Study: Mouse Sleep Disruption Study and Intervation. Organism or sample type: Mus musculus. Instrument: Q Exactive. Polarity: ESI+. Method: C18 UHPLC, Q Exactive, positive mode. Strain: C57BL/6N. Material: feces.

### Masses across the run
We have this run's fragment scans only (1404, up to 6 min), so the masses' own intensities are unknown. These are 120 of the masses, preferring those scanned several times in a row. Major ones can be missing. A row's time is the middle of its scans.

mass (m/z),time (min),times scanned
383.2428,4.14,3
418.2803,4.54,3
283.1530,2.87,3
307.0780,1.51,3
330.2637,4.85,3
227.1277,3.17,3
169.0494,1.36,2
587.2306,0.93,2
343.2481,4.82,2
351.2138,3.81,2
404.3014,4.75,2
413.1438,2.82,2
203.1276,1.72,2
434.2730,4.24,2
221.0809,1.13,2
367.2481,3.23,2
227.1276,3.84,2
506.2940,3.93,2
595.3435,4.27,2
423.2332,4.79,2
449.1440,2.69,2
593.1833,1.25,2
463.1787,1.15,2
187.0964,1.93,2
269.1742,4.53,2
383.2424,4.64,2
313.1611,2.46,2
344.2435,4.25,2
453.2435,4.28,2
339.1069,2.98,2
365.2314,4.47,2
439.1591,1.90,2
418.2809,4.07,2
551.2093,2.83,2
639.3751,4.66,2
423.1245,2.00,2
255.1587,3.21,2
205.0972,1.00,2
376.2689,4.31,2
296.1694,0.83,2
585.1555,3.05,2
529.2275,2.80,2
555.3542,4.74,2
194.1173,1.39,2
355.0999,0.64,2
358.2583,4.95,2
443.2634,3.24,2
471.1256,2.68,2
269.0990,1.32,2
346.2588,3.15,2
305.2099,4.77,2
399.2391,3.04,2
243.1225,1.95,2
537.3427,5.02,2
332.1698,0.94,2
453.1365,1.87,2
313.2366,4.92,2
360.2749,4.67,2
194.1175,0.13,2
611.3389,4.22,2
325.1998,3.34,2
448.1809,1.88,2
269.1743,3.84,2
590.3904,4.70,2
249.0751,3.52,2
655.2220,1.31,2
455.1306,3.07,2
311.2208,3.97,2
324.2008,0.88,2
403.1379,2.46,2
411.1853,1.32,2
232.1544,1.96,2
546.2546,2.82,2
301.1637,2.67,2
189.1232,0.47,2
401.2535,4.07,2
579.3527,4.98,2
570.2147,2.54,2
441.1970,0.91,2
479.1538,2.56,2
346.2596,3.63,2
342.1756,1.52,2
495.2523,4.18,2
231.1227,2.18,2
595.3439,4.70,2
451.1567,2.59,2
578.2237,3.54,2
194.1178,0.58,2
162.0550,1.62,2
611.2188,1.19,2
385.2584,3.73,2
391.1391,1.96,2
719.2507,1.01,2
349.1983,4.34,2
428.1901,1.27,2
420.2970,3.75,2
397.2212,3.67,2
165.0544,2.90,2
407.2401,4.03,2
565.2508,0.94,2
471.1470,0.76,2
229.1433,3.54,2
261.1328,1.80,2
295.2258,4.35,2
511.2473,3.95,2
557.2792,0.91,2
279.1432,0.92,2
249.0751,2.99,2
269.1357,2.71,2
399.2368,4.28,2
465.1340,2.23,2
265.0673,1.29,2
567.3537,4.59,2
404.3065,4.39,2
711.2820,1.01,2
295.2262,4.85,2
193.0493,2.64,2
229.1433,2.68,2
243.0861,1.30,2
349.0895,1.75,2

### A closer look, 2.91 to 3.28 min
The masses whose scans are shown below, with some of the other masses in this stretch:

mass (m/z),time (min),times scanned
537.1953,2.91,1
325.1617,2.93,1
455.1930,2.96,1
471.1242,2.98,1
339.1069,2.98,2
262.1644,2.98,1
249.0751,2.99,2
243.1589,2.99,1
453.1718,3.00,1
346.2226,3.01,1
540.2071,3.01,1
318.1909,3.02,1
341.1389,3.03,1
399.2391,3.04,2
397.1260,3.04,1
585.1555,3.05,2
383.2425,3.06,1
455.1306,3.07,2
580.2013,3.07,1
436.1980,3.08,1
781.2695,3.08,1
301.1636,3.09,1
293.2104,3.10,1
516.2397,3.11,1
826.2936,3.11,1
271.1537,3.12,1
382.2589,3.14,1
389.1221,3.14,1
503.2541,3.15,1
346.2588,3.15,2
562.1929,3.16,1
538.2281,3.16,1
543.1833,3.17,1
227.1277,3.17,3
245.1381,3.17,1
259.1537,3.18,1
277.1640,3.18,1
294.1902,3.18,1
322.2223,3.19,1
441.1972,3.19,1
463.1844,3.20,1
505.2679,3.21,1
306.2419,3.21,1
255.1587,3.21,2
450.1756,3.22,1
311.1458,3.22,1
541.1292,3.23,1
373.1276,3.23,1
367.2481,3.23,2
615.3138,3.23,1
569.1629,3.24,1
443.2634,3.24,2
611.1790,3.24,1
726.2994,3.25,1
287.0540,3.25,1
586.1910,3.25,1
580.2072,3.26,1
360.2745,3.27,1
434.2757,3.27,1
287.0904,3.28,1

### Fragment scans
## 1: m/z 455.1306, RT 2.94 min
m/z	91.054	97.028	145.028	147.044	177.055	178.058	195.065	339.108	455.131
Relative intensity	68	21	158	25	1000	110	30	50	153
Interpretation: Ion C22H24NaO9+, likely [M+Na]+ of C22H24O9; structure open. Estimated probability 0.86.
Assigned peaks:
- 91.054: C7H7+
- 145.028: C9H5O2+
- 177.055: C10H9O3+
- 339.108: C16H19O8+ loss of C6H5NaO
- 455.131: C22H24NaO9+ precursor

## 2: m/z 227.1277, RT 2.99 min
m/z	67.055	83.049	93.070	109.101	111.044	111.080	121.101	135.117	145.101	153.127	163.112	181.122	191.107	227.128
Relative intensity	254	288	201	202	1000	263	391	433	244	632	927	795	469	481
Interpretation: Ion formula C12H19O4+; adduct and structure open. Possibly formed in the source. Estimated probability 1.00.
Assigned peaks:
- 67.055: C5H7+ loss of C7H12O4
- 83.049: C5H7O+ loss of C7H12O3
- 93.070: C7H9+ loss of C5H10O4
- 109.101: C8H13+ loss of C4H6O4
- 111.044: C6H7O2+ loss of C6H12O2
- 111.080: C7H11O+ loss of C5H8O3
- 121.101: C9H13+ loss of C3H6O4
- 135.117: C10H15+ loss of C2H4O4
- 145.101: C11H13+
- 153.127: C10H17O+ loss of C2H2O3
- 163.112: C11H15O+ loss of CH2O2 + H2O
- 181.122: C11H17O2+ loss of CH2O2
- 191.107: C12H15O2+ loss of 2 H2O
- 227.128: C12H19O4+ precursor

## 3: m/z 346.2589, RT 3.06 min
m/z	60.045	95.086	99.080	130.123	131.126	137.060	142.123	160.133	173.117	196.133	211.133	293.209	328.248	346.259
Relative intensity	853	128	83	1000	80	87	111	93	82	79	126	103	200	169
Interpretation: Best ion formula, uncertain: C18H36NO5+. This ion alone may not settle the call. Estimated probability 0.78.
Assigned peaks:
- 95.086: C7H11+
- 99.080: C6H11O+
- 137.060: C8H9O2+
- 160.133: C8H18NO2+ loss of C10H18O3
- 173.117: C9H17O3+ loss of C9H19NO2
- 328.248: C18H34NO4+ loss of H2O
- 346.259: C18H36NO5+ precursor

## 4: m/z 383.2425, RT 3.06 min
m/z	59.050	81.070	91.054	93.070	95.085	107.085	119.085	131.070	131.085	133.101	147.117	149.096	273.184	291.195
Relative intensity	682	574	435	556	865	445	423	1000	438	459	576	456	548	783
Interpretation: Level 4: C21H35O6+.
Assigned peaks:
- 59.050: C3H7O+
- 81.070: C6H9+
- 91.054: C7H7+
- 93.070: C7H9+
- 95.085: C7H11+
- 107.085: C8H11+
- 119.085: C9H11+
- 131.070: C6H11O3+
- 131.085: C10H11+
- 133.101: C10H13+
- 147.117: C11H15+
- 149.096: C10H13O+
- 273.184: C18H25O2+
- 291.195: C18H27O3+ loss of C3H8O3

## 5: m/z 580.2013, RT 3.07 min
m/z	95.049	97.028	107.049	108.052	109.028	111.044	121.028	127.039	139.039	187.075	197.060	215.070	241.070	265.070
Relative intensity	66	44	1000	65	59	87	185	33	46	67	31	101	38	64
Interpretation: Ion C27H34NO13+, likely [M+NH4]+ of C27H30O13; structure open. Estimated probability 0.97. Likely class: Organooxygen compounds.
Assigned peaks:
- 95.049: C6H7O+
- 97.028: C5H5O2+
- 107.049: C7H7O+
- 109.028: C6H5O2+
- 111.044: C6H7O2+
- 121.028: C7H5O2+
- 139.039: C7H7O3+
- 187.075: C12H11O2+
- 215.070: C13H11O3+
- 265.070: C13H13O6+

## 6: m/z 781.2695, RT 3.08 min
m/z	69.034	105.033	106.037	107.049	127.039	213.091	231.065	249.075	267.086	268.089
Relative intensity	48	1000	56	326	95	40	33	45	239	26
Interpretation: Ion formula C40H45O16+; adduct and structure open. Estimated probability 0.94.
Candidates for C20H22O8 [2M+H]+, with the chance of each:
- 0.17 populin, O=C(OCC1OC(Oc2ccccc2CO)C(O)C(O)C1O)c1ccccc1
- 0.83 something else
Assigned peaks:
- 69.034: C4H5O+
- 105.033: C7H5O+
- 107.049: C7H7O+
- 127.039: C6H7O3+
- 249.075: C13H13O5+
- 267.086: C13H15O6+

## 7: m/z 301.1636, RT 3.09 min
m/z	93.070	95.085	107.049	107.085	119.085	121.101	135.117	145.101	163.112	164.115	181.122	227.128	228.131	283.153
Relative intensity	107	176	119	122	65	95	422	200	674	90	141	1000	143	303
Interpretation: Ion C15H25O6+, likely [M+H]+ of C15H24O6; structure open. Estimated probability 0.74.
Assigned peaks:
- 93.070: C7H9+
- 95.085: C7H11+
- 107.049: C7H7O+ loss of C8H18O5
- 107.085: C8H11+ loss of C7H14O6
- 119.085: C9H11+ loss of C6H14O6
- 121.101: C9H13+ loss of C6H12O6
- 135.117: C10H15+ loss of C5H10O6
- 145.101: C11H13+
- 163.112: C11H15O+ loss of C4H10O5
- 181.122: C11H17O2+ loss of C4H8O4
- 227.128: C12H19O4+ loss of C3H6O2
- 283.153: C15H23O5+ loss of H2O

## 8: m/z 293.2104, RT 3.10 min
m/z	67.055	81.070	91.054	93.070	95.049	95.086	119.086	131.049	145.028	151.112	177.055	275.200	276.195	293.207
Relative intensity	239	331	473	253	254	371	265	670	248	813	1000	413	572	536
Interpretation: Ion formula C18H29O3+; adduct and structure open. Estimated probability 1.00.
Assigned peaks:
- 67.055: C5H7+
- 81.070: C6H9+
- 91.054: C7H7+
- 93.070: C7H9+
- 95.049: C6H7O+ loss of C12H22O2
- 95.086: C7H11+ loss of C11H18O3
- 119.086: C9H11+ loss of C9H18O3
- 131.049: C9H7O+
- 151.112: C10H15O+ loss of C8H14O2
- 275.200: C18H27O2+ loss of H2O

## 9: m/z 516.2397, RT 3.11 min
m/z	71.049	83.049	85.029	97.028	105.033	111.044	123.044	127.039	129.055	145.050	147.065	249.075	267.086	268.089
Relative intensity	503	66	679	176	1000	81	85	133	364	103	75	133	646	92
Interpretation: Ion C24H38NO11+, likely [M+NH4]+ of C24H34O11; structure open. Estimated probability 0.94.
Assigned peaks:
- 71.049: C4H7O+
- 83.049: C5H7O+
- 85.029: C4H5O2+
- 97.028: C5H5O2+
- 105.033: C7H5O+
- 111.044: C6H7O2+
- 123.044: C7H7O2+
- 127.039: C6H7O3+
- 129.055: C6H9O3+
- 145.050: C6H9O4+
- 147.065: C6H11O4+
- 249.075: C13H13O5+
- 267.086: C13H15O6+

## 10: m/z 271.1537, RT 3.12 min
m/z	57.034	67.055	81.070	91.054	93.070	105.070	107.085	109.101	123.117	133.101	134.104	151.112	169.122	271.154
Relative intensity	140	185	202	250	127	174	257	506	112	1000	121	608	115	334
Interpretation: Ion formula C14H23O5+; adduct and structure open. Estimated probability 0.99.
Assigned peaks:
- 57.034: C3H5O+
- 67.055: C5H7+
- 81.070: C6H9+ loss of C8H14O5
- 91.054: C7H7+ loss of C7H16O5
- 93.070: C7H9+ loss of C7H14O5
- 105.070: C8H9+ loss of C6H14O5
- 107.085: C8H11+ loss of C6H12O5
- 109.101: C8H13+ loss of C6H10O5
- 123.117: C9H15+ loss of C5H8O5
- 133.101: C10H13+ loss of C4H10O5
- 151.112: C10H15O+ loss of C4H8O4
- 169.122: C10H17O2+ loss of C4H6O3
- 271.154: C14H23O5+ precursor

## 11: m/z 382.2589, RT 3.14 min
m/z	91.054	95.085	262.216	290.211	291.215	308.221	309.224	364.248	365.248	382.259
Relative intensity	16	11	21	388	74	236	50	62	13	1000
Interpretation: Best ion formula, uncertain: C21H36NO5+. Estimated probability 0.67.
Candidates for C21H35NO5 [M+H]+, with the chance of each:
- 0.15 2,3-dihydroxypropyl 4-(11-hydroxyundecylamino)benzoate, O=C(OCC(O)CO)c1ccc(NCCCCCCCCCCCO)cc1
- 0.85 something else
Assigned peaks:
- 91.054: C7H7+
- 262.216: C17H28NO+ loss of C4H8O4
- 290.211: C18H28NO2+ loss of C3H8O3
- 308.221: C18H30NO3+ loss of C3H6O2
- 364.248: C21H34NO4+ loss of H2O
- 382.259: C21H36NO5+ precursor

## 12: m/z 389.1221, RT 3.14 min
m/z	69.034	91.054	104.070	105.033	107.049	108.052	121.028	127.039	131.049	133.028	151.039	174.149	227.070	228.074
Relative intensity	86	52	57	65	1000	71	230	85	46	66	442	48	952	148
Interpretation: Ion C20H21O8+, likely [M+H]+ of C20H20O8; structure open. Estimated probability 0.76.
Assigned peaks:
- 69.034: C4H5O+
- 91.054: C7H7+
- 105.033: C7H5O+
- 107.049: C7H7O+
- 121.028: C7H5O2+
- 127.039: C6H7O3+
- 131.049: C9H7O+
- 133.028: C8H5O2+
- 151.039: C8H7O3+
- 227.070: C14H11O3+ loss of C6H10O5

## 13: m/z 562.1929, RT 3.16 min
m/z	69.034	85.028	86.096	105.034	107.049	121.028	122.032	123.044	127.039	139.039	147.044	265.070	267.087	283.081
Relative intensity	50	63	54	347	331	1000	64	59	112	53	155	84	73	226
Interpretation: Ion C27H32NO12+, likely [M+NH4]+ of C27H28O12; structure open. Estimated probability 0.91.
Assigned peaks:
- 69.034: C4H5O+
- 85.028: C4H5O2+
- 105.034: C7H5O+
- 107.049: C7H7O+
- 121.028: C7H5O2+
- 123.044: C7H7O2+
- 127.039: C6H7O3+
- 139.039: C7H7O3+
- 147.044: C9H7O2+
- 265.070: C13H13O6+
- 267.087: C13H15O6+
- 283.081: C13H15O7+

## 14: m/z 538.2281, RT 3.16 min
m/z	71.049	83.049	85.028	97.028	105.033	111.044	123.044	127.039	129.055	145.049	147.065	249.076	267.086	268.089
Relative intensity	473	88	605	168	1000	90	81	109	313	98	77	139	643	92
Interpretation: Ion C26H36NO11+, likely [M+NH4]+ of C26H32O11; structure open. Estimated probability 1.00.
Assigned peaks:
- 71.049: C4H7O+
- 83.049: C5H7O+
- 85.028: C4H5O2+
- 97.028: C5H5O2+
- 105.033: C7H5O+
- 111.044: C6H7O2+
- 123.044: C7H7O2+
- 127.039: C6H7O3+
- 129.055: C6H9O3+
- 145.049: C6H9O4+
- 147.065: C6H11O4+
- 249.076: C13H13O5+
- 267.086: C13H15O6+

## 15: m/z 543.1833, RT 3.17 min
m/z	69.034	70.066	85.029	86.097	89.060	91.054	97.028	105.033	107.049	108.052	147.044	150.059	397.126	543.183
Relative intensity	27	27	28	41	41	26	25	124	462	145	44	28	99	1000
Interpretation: Comes out with scan 14, and the two masses fit one molecule, C26H32O11, as [M+NH4]+ there and [M+Na]+ here. The ion is then C26H32NaO11+.
Assigned peaks:
- 69.034: C4H5O+
- 85.029: C4H5O2+
- 89.060: C4H9O2+
- 91.054: C7H7+
- 97.028: C5H5O2+
- 105.033: C7H5O+
- 107.049: C7H7O+
- 147.044: C9H7O2+
- 397.126: C20H22NaO7+ loss of C6H10O4
- 543.183: C26H32NaO11+ precursor

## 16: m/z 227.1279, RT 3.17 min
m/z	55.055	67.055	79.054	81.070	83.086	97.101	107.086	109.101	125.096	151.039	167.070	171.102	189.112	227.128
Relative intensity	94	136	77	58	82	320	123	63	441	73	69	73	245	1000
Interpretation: Ion formula C12H19O4+; adduct and structure open. Estimated probability 1.00.
Assigned peaks:
- 55.055: C4H7+ loss of C8H12O4
- 67.055: C5H7+ loss of C7H12O4
- 79.054: C6H7+ loss of C6H12O4
- 81.070: C6H9+ loss of C6H10O4
- 83.086: C6H11+ loss of C6H8O4
- 97.101: C7H13+ loss of C5H6O4
- 107.086: C8H11+ loss of C4H8O4
- 109.101: C8H13+ loss of C4H6O4
- 125.096: C8H13O+ loss of C4H6O3
- 167.070: C9H11O3+ loss of C3H8O
- 171.102: C9H15O3+ loss of C3H4O
- 189.112: C9H17O4+ loss of C3H2
- 227.128: C12H19O4+ precursor

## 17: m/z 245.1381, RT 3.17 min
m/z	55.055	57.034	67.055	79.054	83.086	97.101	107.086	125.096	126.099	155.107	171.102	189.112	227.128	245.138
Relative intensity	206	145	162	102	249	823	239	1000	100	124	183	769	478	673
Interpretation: Ion formula C12H21O5+; adduct and structure open. Estimated probability 1.00.
Assigned peaks:
- 55.055: C4H7+ loss of C8H14O5
- 57.034: C3H5O+ loss of C9H16O4
- 67.055: C5H7+ loss of C7H14O5
- 79.054: C6H7+ loss of C6H14O5
- 83.086: C6H11+ loss of C6H10O5
- 97.101: C7H13+ loss of C5H8O5
- 107.086: C8H11+ loss of C4H10O5
- 125.096: C8H13O+ loss of C4H8O4
- 155.107: C9H15O2+ loss of C3H6O3
- 171.102: C9H15O3+ loss of C3H6O2
- 189.112: C9H17O4+ loss of C3H4O
- 227.128: C12H19O4+ loss of H2O
- 245.138: C12H21O5+ precursor

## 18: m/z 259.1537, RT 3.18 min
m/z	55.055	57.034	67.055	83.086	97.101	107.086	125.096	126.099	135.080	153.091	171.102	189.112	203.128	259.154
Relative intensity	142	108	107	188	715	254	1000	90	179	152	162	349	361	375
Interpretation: Ion formula C13H23O5+; adduct and structure open. Estimated probability 1.00. Likely class: Fatty Acyls. Possibly formed in the source.
Assigned peaks:
- 55.055: C4H7+
- 57.034: C3H5O+
- 67.055: C5H7+ loss of C8H16O5
- 83.086: C6H11+ loss of C7H12O5
- 97.101: C7H13+ loss of C6H10O5
- 107.086: C8H11+ loss of C5H12O5
- 125.096: C8H13O+ loss of C5H10O4
- 135.080: C9H11O+
- 153.091: C9H13O2+ loss of C4H10O3
- 171.102: C9H15O3+ loss of C4H8O2
- 189.112: C9H17O4+ loss of C4H6O
- 203.128: C10H19O4+ loss of C3H4O
- 259.154: C13H23O5+ precursor

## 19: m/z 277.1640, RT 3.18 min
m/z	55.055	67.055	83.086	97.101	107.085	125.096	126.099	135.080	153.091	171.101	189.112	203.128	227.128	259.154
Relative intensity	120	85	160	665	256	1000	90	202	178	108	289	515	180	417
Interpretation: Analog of Azelaic acid (O=C(O)CCCCCCCC(=O)O); mass difference +88.0524, +C4H8O2. Formula C13H24O6, [M+H]+. The link is tentative.
Assigned peaks:
- 55.055: C4H7+
- 67.055: C5H7+
- 83.086: C6H11+ loss of C7H14O6
- 97.101: C7H13+ loss of C6H12O6
- 107.085: C8H11+
- 125.096: C8H13O+ loss of C5H12O5
- 135.080: C9H11O+
- 171.101: C9H15O3+ loss of C4H10O3
- 189.112: C9H17O4+ loss of C4H8O2
- 259.154: C13H23O5+ loss of H2O

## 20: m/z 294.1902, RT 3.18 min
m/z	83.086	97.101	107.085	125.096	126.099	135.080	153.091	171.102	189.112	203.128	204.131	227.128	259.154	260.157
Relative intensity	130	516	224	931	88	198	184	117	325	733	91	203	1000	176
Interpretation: Comes out with scan 19, and together they fit one molecule, C13H24O6, as [M+H]+ there and [M+NH4]+ here. That would make the ion C13H28NO6+.
Candidates for C13H24O6 [M+NH4]+, with the chance of each:
- 0.09 9-O-(2,3-dihydroxypropyl) 1-O-methyl nonanedioate, COC(=O)CCCCCCCC(=O)OCC(O)CO (in silico)
- 0.03 COC(=O)CCCCCCCC(=O)OC(CO)CO (in silico)
- 0.88 something else
Assigned peaks:
- 83.086: C6H11+
- 97.101: C7H13+ loss of C6H15NO6
- 107.085: C8H11+
- 125.096: C8H13O+
- 135.080: C9H11O+
- 153.091: C9H13O2+
- 189.112: C9H17O4+ loss of C4H11NO2
- 203.128: C10H19O4+ loss of C3H9NO2
- 227.128: C12H19O4+
- 259.154: C13H23O5+ loss of H2O + NH3

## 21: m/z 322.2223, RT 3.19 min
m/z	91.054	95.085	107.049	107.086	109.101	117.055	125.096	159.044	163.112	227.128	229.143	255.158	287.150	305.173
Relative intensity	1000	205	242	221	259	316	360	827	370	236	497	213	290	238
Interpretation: Ion C15H32NO6+, likely [M+NH4]+ of C15H28O6; structure open. Estimated probability 0.77.
Assigned peaks:
- 91.054: C7H7+
- 95.085: C7H11+
- 107.049: C7H7O+
- 107.086: C8H11+
- 109.101: C8H13+
- 117.055: C5H9O3+
- 125.096: C8H13O+
- 163.112: C11H15O+
- 227.128: C12H19O4+
- 229.143: C12H21O4+
- 255.158: C14H23O4+

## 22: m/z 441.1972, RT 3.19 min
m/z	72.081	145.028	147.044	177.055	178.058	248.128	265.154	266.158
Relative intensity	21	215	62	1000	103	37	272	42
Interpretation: Formula candidates: C19H29N4O8+ 0.17. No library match.

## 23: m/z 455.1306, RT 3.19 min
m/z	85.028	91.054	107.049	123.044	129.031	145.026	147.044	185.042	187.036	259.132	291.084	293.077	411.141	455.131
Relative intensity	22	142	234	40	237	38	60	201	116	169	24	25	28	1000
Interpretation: Ion C22H24NaO9+, likely [M+Na]+ of C22H24O9; structure open. Estimated probability 0.94.
Candidates for C22H24O9 [M+Na]+, with the chance of each:
- 0.38 Populoside b, O=C(C=Cc1ccc(O)cc1)OCc1ccccc1OC1OC(CO)C(O)C(O)C1O
- 0.62 something else
Assigned peaks:
- 85.028: C4H5O2+
- 91.054: C7H7+
- 107.049: C7H7O+
- 123.044: C7H7O2+
- 129.031: C7H6NaO+
- 145.026: C7H6NaO2+
- 147.044: C9H7O2+
- 185.042: C6H10NaO5+
- 187.036: C9H8NaO3+
- 259.132: C16H19O3+ loss of C6H5NaO6
- 291.084: C13H16NaO6+ loss of C9H8O3
- 293.077: C16H14NaO4+ loss of C6H10O5
- 411.141: C21H24NaO7+ loss of CO2
- 455.131: C22H24NaO9+ precursor

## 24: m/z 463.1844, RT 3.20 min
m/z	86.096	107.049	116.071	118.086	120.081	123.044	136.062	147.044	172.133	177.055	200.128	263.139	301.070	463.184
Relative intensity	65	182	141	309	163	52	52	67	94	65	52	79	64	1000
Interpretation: Tentatively Diferuloyl putrescine, COc1cc(C=CC(=O)NCCCCNC(=O)C=Cc2ccc(O)c(OC)c2)ccc1O (C24H28N2O6, [M+Na]+). A better scan would help confirm this. Estimated probability 0.55.
Candidates for C24H28N2O6 [M+Na]+, with the chance of each:
- 0.55 Diferuloyl putrescine, COc1cc(C=CC(=O)NCCCCNC(=O)C=Cc2ccc(O)c(OC)c2)ccc1O
- 0.04 COc1ccc(C=CC(=O)NCCCCNC(=O)C=Cc2ccc(OC)c(O)c2)cc1O
- 0.41 something else
Assigned peaks:
- 86.096: C5H12N+
- 107.049: C7H7O+
- 116.071: C5H10NO2+
- 118.086: C5H12NO2+
- 120.081: C8H10N+
- 123.044: C7H7O2+
- 147.044: C9H7O2+
- 172.133: C9H18NO2+
- 177.055: C10H9O3+
- 200.128: C10H18NO3+
- 263.139: C14H19N2O3+
- 301.070: C16H13O6+ loss of C8H15N2Na
- 463.184: C24H28N2NaO6+ precursor

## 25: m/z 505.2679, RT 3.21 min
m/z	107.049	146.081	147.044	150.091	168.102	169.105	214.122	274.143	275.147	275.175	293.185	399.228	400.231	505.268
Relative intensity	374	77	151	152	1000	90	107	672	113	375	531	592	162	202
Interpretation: Ion C30H37N2O5+, likely [M+H]+ of C30H36N2O5; structure open. Estimated probability 0.76.
Assigned peaks:
- 107.049: C7H7O+
- 146.081: C6H12NO3+
- 147.044: C9H7O2+
- 150.091: C9H12NO+
- 168.102: C9H14NO2+
- 214.122: C14H16NO+
- 274.143: C16H20NO3+
- 275.175: C16H23N2O2+
- 293.185: C16H25N2O3+
- 399.228: C23H31N2O4+ loss of C7H6O
- 505.268: C30H37N2O5+ precursor

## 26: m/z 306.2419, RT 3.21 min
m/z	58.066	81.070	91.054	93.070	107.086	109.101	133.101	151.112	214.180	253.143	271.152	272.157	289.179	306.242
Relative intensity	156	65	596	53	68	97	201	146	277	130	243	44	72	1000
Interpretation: By mass alone: 133.101 C10H13+, 109.101 C8H13+, 107.086 C8H11+, 93.070 C7H9+, 91.054 C7H7+, 81.070 C6H9+, 58.066 C3H8N+. Commonly read as 91.054 (benzyl or tropylium), though other structures fit. No confident formula. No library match.

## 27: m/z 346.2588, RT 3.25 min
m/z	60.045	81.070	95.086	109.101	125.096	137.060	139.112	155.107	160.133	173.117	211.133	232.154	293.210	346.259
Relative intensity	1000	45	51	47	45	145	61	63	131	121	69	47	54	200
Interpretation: Ion formula C18H36NO5+; adduct and structure open. A better scan would help confirm this. Estimated probability 0.91.
Assigned peaks:
- 60.045: C2H6NO+
- 81.070: C6H9+
- 95.086: C7H11+
- 109.101: C8H13+
- 125.096: C8H13O+
- 137.060: C8H9O2+
- 139.112: C9H15O+
- 155.107: C9H15O2+ loss of C9H21NO3
- 160.133: C8H18NO2+ loss of C10H18O3
- 173.117: C9H17O3+ loss of C9H19NO2
- 232.154: C11H22NO4+ loss of C7H14O
- 293.210: C18H29O3+ loss of 2 H2O + NH3
- 346.259: C18H36NO5+ precursor

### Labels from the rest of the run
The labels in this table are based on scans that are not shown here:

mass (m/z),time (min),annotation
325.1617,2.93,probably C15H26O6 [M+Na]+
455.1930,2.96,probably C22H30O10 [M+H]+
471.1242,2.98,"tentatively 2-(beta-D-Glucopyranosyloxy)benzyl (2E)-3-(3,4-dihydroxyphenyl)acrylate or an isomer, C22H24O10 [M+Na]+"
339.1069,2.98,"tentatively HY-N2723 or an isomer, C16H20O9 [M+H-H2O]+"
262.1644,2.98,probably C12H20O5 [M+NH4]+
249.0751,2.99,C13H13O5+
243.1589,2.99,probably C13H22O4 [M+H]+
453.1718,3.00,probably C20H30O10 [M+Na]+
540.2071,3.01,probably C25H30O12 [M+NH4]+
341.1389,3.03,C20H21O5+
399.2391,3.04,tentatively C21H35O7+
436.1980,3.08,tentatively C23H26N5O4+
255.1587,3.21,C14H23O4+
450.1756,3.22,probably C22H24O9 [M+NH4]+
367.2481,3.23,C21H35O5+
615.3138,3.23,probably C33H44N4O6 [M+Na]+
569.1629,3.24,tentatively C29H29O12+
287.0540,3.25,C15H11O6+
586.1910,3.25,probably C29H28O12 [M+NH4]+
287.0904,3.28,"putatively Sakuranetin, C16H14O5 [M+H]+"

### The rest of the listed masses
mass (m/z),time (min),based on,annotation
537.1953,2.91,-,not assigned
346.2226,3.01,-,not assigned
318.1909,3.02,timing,probably [M+NH4]+ of the molecule that gives 301.1636 (C15H24O6)
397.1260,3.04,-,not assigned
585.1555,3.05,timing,probably [M+Na]+ of the molecule that gives 580.2013 (C27H30O13)
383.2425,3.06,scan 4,C21H35O6+
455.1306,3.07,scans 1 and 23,probably C22H24O9 [M+Na]+
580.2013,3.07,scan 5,probably C27H30O13 [M+NH4]+
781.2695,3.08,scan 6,C40H45O16+
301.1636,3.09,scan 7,probably C15H24O6 [M+H]+
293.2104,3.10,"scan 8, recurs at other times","C18H29O3+ (perhaps background, or a peak's tail)"
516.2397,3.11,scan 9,probably C24H34O11 [M+NH4]+
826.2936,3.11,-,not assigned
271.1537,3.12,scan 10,C14H23O5+
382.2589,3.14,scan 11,tentatively C21H36NO5+
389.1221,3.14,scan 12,probably C20H20O8 [M+H]+
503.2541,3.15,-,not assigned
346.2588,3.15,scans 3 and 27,tentatively C18H36NO5+
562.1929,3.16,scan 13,probably C27H28O12 [M+NH4]+
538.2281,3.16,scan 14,probably C26H32O11 [M+NH4]+
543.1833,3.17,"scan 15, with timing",probably [M+Na]+ of the molecule that gives 538.2281 (C26H32O11)
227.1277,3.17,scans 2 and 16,C12H19O4+
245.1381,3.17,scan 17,C12H21O5+
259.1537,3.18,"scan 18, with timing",probably [M+H-H2O]+ of the molecule that gives 277.1640 (C13H24O6)
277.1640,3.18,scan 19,probably C13H24O6 [M+H]+
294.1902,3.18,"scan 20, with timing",probably [M+NH4]+ of the molecule that gives 277.1640 (C13H24O6)
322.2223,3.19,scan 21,probably C15H28O6 [M+NH4]+
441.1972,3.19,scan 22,not assigned
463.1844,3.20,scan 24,"tentatively Diferuloyl putrescine, C24H28N2O6 [M+Na]+"
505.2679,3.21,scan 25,probably C30H36N2O5 [M+H]+
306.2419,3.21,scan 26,not assigned
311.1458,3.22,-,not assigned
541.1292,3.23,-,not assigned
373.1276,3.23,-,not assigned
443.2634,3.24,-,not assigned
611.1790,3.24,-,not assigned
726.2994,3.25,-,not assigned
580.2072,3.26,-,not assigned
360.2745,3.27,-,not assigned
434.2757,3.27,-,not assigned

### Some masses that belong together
- At 3.07 min, 2 masses probably come from one molecule, C27H30O13: 580.2013 [M+NH4]+ and 585.1555 [M+Na]+.
- At 3.09 min, 2 masses probably come from one molecule, C15H24O6: 301.1636 [M+H]+ and 318.1909 [M+NH4]+.
- At 3.16 min, 2 masses probably come from one molecule, C26H32O11: 538.2281 [M+NH4]+ and 543.1833 [M+Na]+.
- At 3.18 min, 3 masses probably come from one molecule, C13H24O6: 277.1640 [M+H]+, 294.1902 [M+NH4]+ and 259.1537 [M+H-H2O]+.